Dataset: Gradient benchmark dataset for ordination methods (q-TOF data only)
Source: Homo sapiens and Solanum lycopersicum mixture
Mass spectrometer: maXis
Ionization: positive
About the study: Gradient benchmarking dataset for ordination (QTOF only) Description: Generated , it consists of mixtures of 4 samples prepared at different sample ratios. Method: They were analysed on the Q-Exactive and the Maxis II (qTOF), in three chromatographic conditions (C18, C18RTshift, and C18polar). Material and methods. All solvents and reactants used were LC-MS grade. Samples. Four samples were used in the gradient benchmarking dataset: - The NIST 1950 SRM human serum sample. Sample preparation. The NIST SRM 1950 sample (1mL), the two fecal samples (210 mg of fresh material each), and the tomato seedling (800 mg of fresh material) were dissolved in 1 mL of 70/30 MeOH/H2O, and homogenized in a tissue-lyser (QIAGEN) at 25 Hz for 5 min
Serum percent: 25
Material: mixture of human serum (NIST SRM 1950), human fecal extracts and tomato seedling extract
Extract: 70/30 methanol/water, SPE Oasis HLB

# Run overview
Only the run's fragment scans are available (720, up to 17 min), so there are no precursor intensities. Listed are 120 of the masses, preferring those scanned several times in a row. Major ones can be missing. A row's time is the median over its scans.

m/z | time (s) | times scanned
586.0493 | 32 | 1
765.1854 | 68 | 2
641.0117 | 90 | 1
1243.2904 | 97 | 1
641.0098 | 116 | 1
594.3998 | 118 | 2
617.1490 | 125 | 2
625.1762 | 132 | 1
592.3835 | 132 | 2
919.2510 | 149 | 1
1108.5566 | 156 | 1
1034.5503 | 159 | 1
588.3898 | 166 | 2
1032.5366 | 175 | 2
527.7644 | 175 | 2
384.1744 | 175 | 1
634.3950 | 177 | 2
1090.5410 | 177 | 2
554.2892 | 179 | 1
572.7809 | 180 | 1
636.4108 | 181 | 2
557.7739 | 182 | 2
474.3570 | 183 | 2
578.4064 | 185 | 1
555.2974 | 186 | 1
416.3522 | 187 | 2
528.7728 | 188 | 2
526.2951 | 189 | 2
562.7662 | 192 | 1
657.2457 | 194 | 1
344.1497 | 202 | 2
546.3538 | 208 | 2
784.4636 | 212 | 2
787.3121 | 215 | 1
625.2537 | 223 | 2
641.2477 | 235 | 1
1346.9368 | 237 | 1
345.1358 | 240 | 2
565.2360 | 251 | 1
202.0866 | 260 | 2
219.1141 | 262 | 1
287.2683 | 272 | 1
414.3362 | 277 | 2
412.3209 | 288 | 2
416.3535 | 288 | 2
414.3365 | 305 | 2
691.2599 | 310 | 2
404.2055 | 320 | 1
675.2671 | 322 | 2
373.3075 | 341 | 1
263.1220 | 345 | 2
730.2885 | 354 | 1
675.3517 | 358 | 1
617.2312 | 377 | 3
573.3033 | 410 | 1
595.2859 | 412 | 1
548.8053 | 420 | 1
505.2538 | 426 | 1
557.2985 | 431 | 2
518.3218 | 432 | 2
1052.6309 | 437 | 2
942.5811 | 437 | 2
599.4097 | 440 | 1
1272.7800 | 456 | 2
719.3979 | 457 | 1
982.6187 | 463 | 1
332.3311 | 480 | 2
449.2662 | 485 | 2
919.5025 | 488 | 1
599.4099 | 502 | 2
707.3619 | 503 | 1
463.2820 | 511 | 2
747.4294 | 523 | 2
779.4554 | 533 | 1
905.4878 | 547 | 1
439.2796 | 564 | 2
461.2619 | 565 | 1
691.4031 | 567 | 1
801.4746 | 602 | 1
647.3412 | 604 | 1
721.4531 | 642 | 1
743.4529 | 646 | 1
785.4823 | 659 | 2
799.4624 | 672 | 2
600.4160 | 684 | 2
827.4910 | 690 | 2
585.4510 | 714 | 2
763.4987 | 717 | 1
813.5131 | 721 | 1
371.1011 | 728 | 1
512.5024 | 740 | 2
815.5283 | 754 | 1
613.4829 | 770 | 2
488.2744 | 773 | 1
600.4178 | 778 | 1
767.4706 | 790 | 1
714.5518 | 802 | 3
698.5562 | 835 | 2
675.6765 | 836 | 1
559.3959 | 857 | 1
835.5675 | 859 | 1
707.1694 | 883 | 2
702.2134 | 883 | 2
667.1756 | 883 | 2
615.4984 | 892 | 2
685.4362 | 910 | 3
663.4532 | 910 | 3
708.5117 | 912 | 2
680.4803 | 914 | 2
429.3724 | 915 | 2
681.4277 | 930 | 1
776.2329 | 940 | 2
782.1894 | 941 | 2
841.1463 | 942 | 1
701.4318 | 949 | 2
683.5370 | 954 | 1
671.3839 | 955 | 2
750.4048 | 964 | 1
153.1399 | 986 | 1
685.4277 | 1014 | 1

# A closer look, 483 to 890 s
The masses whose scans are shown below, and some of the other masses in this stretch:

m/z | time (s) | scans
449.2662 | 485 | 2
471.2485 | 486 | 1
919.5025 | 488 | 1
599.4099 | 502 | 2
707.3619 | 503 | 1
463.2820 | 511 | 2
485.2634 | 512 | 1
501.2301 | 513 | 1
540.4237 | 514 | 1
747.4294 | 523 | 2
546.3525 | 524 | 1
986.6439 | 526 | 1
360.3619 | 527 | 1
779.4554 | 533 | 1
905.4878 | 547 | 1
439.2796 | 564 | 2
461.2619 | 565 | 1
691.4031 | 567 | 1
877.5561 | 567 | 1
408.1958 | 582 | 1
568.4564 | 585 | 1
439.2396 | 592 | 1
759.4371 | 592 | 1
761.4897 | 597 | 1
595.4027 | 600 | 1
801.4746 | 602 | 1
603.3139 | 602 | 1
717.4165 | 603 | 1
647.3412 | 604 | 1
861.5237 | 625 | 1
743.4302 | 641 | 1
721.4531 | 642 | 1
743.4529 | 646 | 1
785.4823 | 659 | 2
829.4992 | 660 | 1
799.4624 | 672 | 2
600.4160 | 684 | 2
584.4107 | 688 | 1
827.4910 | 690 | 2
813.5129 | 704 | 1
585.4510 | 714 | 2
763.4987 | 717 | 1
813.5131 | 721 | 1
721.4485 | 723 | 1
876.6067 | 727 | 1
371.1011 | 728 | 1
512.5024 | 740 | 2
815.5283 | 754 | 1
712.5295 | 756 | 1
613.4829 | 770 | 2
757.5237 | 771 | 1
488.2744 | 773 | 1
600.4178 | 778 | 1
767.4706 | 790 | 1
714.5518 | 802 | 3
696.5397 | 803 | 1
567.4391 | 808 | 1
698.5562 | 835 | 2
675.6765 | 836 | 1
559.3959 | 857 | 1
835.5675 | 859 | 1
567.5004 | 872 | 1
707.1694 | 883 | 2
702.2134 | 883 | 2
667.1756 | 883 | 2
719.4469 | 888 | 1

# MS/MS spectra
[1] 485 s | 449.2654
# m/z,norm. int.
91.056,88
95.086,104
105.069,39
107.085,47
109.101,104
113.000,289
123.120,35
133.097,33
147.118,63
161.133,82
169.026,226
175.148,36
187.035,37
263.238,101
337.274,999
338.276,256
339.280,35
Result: Tentatively CCCCCC=CCC=CCCCCCCCC(=O)OCC(O)COP(=O)(O)OC or a related isomer (C22H41O7P, [M+H]+). (p = 0.52). Likely class: Glycerophospholipids.
Possible structures for C22H41O7P [M+H]+ (probability): CCCCCC=CCC=CCCCCCCCC(=O)OCC(O)COP(=O)(O)OC (0.28) | CCCCCC=CCC=CCCCCCCCC(=O)OC(CO)COP(=O)(O)OC (in silico) (0.05) | not listed (0.67)
Peaks: 95.086: C7H11+ | 109.101: C8H13+ | 113.000: CH6O4P+ | 147.118: C11H15+ | 161.133: C12H17+ | 169.026: C4H10O5P+ | 263.238: C18H31O+ | 337.274: C21H37O3+

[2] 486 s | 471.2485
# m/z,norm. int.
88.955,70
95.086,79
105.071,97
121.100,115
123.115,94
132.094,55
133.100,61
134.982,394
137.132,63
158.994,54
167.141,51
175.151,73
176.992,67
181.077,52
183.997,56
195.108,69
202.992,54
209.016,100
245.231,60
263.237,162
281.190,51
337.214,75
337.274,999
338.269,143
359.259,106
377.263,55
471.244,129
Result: Appears at about the same time as scan 1, and the two masses fit one molecule, C22H41O7P, as [M+H]+ there and [M+Na]+ here. Tentatively CCCCCC=CCC=CCCCCCCCC(=O)OCC(O)COP(=O)(O)OC or a related isomer (C22H41O7P, [M+Na]+). This scan alone may not settle the call. (p = 0.54).
Peaks: 95.086: C7H11+ | 105.071: C8H9+ | 134.982: CH5NaO4P+ | 137.132: C10H17+ | 167.141: C9H20NaO+ | 176.992: C3H7NaO5P+ | 263.237: C18H31O+ | 281.190: C20H25O+ | 337.274: C21H37O3+ | 471.244: precursor

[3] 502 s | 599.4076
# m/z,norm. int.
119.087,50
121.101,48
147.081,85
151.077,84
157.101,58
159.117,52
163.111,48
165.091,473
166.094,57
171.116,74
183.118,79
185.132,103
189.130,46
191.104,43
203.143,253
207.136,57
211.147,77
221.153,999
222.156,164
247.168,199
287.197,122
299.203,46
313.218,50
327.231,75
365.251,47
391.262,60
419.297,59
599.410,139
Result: Ion formula probably C40H55O4+.

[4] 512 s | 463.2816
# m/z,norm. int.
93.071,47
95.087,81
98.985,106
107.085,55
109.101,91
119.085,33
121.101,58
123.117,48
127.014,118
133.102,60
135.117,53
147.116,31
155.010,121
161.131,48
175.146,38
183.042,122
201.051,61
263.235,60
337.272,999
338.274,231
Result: Ion formula probably C23H44O7P+. This scan alone may not settle the call.

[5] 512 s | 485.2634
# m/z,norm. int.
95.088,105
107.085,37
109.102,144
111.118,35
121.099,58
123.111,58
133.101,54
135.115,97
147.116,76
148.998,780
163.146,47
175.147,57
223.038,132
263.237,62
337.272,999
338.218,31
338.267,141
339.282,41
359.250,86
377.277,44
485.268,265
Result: Tentatively CCCCCC=CCC=CCCCCCCCC(=O)OCC(O)COP(=O)(O)OCC or a related isomer (C23H43O7P, [M+Na]+). (p = 0.52).
Possible structures for C23H43O7P [M+Na]+ (probability): CCCCCC=CCC=CCCCCCCCC(=O)OCC(O)COP(=O)(O)OCC (0.18) | CCCCCC=CCC=CCCCCCCCC(=O)OCC(O)COP(=O)(OC)OC (in silico) (0.07) | not listed (0.75)
Peaks: 133.101: C10H13+ | 148.998: C2H7NaO4P+ | 263.237: C18H31O+ | 337.272: C19H38NaO3+ | 485.268: precursor

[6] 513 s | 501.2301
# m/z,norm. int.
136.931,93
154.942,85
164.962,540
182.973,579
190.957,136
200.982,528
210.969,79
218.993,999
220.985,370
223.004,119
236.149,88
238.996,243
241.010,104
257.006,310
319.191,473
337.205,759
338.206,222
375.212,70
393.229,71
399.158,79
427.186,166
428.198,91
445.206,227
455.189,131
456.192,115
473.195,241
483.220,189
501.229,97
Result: Precursor loses H2O to 483.220, C2H6O to 455.189. Formula: undetermined. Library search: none.

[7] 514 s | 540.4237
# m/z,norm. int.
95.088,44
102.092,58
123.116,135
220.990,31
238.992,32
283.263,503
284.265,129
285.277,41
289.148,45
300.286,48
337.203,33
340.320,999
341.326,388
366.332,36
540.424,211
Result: Likely formula C31H57NO6 ([M+H]+, ion C31H58NO6+). (p = 0.81).
Possible structures for C31H57NO6 [M+H]+ (probability): CCCCCCCCCCCCCCCC(=O)OCCN1C(C)(C)CC(OC(=O)CCC(=O)O)CC1(C)C (in silico) (0.23) | not listed (0.77)
Peaks: 102.092: C5H12NO+ | 123.116: C9H15+ | 283.263: C18H35O2+ | 340.320: C21H42NO2+ | 540.424: precursor

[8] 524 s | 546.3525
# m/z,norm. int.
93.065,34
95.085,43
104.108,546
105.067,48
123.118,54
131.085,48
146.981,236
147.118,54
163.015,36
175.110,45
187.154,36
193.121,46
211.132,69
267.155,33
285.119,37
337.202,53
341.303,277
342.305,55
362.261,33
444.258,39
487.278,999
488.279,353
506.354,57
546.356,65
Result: A weak lead: LPC 18:0, C26H54NO7P, [M+Na]+. This scan alone may not settle the call. (p = 0.55).
Peaks: 95.085: C7H11+ | 123.118: C9H15+ | 131.085: C10H11+ | 146.981: C2H5NaO4P+ | 147.118: C11H15+ | 487.278: C23H45NaO7P+ (loss of C3H9N) | 546.356: precursor

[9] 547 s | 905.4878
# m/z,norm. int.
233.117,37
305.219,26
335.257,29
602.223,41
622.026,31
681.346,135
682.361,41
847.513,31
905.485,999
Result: Ion formula probably C46H74NaO16+. This scan alone may not settle the call. (p = 0.71).
Peaks: 233.117: C14H17O3+ | 602.223: C27H38O15+• | 905.485: precursor

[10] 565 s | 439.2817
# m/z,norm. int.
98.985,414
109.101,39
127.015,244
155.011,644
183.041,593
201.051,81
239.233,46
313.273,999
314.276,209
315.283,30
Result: Tentatively CCCCCCCCCCCCCCCC(=O)OCC(O)COP(=O)(O)OCC or a related isomer (C21H43O7P, [M+H]+). (p = 0.53).
Possible structures for C21H43O7P [M+H]+ (probability): CCCCCCCCCCCCCCCC(=O)OCC(O)COP(=O)(O)OCC (0.40) | CCCCCCCCCCCCCCCC(=O)OCC(O)COP(=O)(OC)OC (0.07) | not listed (0.53)
Peaks: 98.985: H4O4P+ | 127.015: C2H8O4P+ | 155.011: C3H8O5P+ | 183.041: C5H12O5P+ | 313.273: C19H37O3+

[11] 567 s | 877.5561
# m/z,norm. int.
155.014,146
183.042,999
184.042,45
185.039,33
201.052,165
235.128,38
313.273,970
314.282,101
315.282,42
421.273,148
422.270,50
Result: Tentatively CCCCCCCCCCCCCCCC(=O)OCC(O)COP(=O)(O)OCC or a related isomer (C21H43O7P, [2M+H]+). (p = 0.54). Likely class: Glycerophospholipids. Another ion of the same compound would help confirm this.
Peaks: 183.042: C5H12O5P+ | 201.052: C5H14O6P+ | 313.273: C19H37O3+

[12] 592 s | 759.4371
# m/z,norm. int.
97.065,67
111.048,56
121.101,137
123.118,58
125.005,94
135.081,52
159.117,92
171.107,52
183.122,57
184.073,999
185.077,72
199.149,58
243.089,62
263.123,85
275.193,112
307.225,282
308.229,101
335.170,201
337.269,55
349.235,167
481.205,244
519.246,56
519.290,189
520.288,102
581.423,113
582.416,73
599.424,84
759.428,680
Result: Low-mass fragments fit 159.117 C12H15+, 135.081 C9H11O+, 123.118 C9H15+, 121.101 C9H13+, 97.065 C6H9O+. Formula: undetermined. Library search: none.

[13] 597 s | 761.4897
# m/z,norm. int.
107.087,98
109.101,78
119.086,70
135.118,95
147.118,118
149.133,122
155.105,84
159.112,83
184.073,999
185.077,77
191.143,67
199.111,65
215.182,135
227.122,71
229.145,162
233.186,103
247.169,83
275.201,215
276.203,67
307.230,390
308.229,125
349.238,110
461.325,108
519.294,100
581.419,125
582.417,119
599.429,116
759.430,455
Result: Low-mass fragments fit 149.133 C11H17+, 119.086 C9H11+, 109.101 C8H13+. Formula: undetermined. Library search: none.

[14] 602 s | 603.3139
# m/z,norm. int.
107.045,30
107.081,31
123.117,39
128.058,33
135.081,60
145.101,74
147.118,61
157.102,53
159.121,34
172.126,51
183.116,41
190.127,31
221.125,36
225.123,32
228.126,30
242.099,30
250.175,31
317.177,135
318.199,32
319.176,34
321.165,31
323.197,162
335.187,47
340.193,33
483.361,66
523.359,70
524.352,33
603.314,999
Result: Precursor loses SO3 to 523.359. Low-mass fragments fit 157.102 C12H13+, 147.118 C11H15+, 145.101 C11H13+, 135.081 C9H11O+, 123.117 C9H15+, 107.081 C3H11N2O2+. Formula: undetermined. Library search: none.

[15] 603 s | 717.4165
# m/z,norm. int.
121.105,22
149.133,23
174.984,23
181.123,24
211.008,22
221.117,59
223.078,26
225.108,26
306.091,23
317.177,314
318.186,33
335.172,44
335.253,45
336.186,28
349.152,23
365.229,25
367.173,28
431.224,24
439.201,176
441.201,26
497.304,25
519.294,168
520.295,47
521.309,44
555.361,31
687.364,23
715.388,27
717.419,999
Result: Low-mass fragments fit 149.133 C11H17+. Formula: undetermined. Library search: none.

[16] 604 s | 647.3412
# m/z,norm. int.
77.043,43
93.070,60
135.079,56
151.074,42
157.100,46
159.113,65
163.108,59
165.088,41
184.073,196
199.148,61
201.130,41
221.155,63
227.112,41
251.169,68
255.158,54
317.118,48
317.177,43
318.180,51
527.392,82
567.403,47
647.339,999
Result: Low-mass fragments fit 163.108 C6H15N2O3+, 93.070 C7H9+. Formula: undetermined. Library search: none.

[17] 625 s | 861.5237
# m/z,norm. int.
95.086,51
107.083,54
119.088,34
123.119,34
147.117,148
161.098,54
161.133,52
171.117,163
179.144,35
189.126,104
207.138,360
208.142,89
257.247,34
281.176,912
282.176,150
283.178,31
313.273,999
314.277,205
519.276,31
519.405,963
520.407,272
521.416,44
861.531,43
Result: Low-mass fragments fit 171.117 C13H15+, 161.133 C12H17+, 147.117 C11H15+, 95.086 C7H11+. Formula: undetermined. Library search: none.

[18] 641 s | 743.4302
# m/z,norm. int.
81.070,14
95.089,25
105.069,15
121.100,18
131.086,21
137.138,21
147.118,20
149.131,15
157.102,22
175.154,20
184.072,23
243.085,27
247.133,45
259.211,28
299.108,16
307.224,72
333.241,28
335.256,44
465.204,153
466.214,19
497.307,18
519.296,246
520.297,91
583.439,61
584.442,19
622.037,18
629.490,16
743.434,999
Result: Low-mass fragments fit 131.086 C10H11+, 81.070 C6H9+. Formula: undetermined. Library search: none.

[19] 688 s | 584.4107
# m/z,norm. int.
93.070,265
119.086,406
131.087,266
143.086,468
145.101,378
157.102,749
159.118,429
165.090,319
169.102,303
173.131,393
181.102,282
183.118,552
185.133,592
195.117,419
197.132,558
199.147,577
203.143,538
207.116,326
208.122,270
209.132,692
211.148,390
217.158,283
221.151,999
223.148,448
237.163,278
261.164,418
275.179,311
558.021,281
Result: Low-mass fragments fit 169.102 C13H13+, 157.102 C12H13+, 145.101 C11H13+, 143.086 C11H11+, 119.086 C9H11+, 93.070 C7H9+. Formula: undetermined. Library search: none.

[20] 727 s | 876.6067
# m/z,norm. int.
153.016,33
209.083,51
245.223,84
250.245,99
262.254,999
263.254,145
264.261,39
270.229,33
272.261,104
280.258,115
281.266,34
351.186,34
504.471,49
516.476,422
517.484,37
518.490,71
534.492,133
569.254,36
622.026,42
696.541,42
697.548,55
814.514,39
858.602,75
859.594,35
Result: A weak lead: Hex2Cer 34:2;O3, C46H85NO14, [M+H]+. This scan alone may not settle the call. (p = 0.85).
Peaks: 262.254: C18H32N+ | 696.541: C40H74NO8+ | 697.548: C37H77O11+

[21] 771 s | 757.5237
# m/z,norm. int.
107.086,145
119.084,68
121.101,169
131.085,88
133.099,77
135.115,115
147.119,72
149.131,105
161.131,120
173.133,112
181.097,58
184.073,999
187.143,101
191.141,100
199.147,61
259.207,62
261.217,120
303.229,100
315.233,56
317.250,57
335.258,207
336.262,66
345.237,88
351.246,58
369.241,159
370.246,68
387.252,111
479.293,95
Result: Low-mass fragments fit 173.133 C13H17+, 121.101 C9H13+, 107.086 C8H11+. Formula: undetermined. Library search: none.

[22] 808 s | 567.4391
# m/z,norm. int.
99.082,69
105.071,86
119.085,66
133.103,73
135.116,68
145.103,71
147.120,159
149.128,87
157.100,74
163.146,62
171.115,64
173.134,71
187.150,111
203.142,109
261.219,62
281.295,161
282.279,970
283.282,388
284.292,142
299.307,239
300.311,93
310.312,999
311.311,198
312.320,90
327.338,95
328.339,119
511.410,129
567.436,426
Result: Low-mass fragments fit 149.128 C6H17N2O2+, 119.085 C9H11+, 105.071 C8H9+. Formula: undetermined. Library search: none.

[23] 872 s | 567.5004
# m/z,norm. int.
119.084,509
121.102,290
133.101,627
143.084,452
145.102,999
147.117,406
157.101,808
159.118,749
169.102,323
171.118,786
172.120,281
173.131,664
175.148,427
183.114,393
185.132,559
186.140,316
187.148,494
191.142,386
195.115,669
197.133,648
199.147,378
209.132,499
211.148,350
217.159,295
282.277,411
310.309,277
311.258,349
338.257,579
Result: Low-mass fragments fit 169.102 C13H13+, 157.101 C12H13+, 147.117 C11H15+, 145.102 C11H13+, 133.101 C10H13+, 121.102 C9H13+. Formula: undetermined. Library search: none.

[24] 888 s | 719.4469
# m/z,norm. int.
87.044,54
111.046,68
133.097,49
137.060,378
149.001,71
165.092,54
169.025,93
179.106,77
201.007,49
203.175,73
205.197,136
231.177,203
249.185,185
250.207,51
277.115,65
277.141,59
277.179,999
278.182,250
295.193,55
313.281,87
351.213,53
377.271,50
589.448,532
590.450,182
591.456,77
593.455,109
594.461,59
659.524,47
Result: Low-mass fragments fit 169.025 C6H5N2O4+, 165.092 C10H13O2+, 137.060 C8H9O2+, 87.044 C4H7O2+. Formula: undetermined. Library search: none.

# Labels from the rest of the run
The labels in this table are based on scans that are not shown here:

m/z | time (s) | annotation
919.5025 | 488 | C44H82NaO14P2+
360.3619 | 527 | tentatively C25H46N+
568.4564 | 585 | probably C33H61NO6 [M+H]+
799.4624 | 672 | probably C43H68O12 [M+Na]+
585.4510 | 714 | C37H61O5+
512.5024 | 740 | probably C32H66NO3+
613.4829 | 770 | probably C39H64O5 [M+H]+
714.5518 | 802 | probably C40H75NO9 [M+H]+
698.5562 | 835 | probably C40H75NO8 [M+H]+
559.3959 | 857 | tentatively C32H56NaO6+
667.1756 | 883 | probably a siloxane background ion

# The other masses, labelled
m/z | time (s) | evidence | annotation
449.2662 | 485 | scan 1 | tentatively CCCCCC=CCC=CCCCCCCCC(=O)OCC(O)COP(=O)(O)OC or an isomer, C22H41O7P [M+H]+
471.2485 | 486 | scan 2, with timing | probably [M+Na]+ of the molecule that gives 449.2662 (tentatively CCCCCC=CCC=CCCCCCCCC(=O)OCC(O)COP(=O)(O)OC or an isomer)
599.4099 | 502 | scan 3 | tentatively C40H55O4+
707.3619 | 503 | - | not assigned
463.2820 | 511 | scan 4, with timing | probably [M+H]+ of the molecule that gives 485.2634 (tentatively CCCCCC=CCC=CCCCCCCCC(=O)OCC(O)COP(=O)(O)OCC or an isomer)
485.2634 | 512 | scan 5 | tentatively CCCCCC=CCC=CCCCCCCCC(=O)OCC(O)COP(=O)(O)OCC or an isomer, C23H43O7P [M+Na]+
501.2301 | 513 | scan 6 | not assigned
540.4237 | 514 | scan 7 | probably C31H57NO6 [M+H]+
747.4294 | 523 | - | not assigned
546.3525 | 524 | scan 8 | tentatively LPC 18:0, C26H54NO7P [M+Na]+
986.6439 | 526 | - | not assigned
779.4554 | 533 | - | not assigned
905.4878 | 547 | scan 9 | tentatively C46H74NaO16+
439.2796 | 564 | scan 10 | tentatively CCCCCCCCCCCCCCCC(=O)OCC(O)COP(=O)(O)OCC or an isomer, C21H43O7P [M+H]+
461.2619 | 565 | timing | probably [M+Na]+ of the molecule that gives 439.2796 (tentatively CCCCCCCCCCCCCCCC(=O)OCC(O)COP(=O)(O)OCC or an isomer)
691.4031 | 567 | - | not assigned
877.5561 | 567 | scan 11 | tentatively CCCCCCCCCCCCCCCC(=O)OCC(O)COP(=O)(O)OCC or an isomer, C21H43O7P [2M+H]+
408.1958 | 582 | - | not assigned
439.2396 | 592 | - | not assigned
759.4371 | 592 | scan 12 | not assigned
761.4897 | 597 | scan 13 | not assigned
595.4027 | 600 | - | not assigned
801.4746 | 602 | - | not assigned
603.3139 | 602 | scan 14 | not assigned
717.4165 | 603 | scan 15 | not assigned
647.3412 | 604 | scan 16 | not assigned
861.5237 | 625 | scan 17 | not assigned
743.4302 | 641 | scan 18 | not assigned
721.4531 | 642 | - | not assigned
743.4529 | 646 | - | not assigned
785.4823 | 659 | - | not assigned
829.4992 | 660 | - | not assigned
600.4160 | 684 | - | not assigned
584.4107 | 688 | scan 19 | not assigned
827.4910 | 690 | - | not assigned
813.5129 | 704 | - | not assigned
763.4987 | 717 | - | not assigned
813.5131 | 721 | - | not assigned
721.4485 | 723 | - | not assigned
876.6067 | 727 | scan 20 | tentatively Hex2Cer 34:2;O3, C46H85NO14 [M+H]+
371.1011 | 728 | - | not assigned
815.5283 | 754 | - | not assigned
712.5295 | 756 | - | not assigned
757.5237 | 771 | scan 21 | not assigned
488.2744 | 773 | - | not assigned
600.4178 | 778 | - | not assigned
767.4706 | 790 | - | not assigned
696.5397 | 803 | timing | probably [M+H-H2O]+ of the molecule that gives 714.5518 (C40H75NO9)
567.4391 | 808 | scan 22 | not assigned
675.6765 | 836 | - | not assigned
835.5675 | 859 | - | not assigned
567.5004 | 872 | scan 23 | not assigned
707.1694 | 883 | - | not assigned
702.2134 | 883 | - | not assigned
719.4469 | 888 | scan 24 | not assigned

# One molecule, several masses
- At 485 s, 2 masses probably come from one molecule, tentatively CCCCCC=CCC=CCCCCCCCC(=O)OCC(O)COP(=O)(O)OC or an isomer (C22H41O7P): 449.2662 [M+H]+ and 471.2485 [M+Na]+.
- At 512 s, 2 masses probably come from one molecule, tentatively CCCCCC=CCC=CCCCCCCCC(=O)OCC(O)COP(=O)(O)OCC or an isomer (C23H43O7P): 485.2634 [M+Na]+ and 463.2820 [M+H]+.
- At 564 s, 2 masses probably come from one molecule, tentatively CCCCCCCCCCCCCCCC(=O)OCC(O)COP(=O)(O)OCC or an isomer (C21H43O7P): 439.2796 [M+H]+ and 461.2619 [M+Na]+.
- At 802 s, 2 masses probably come from one molecule, C40H75NO9: 714.5518 [M+H]+ and 696.5397 [M+H-H2O]+.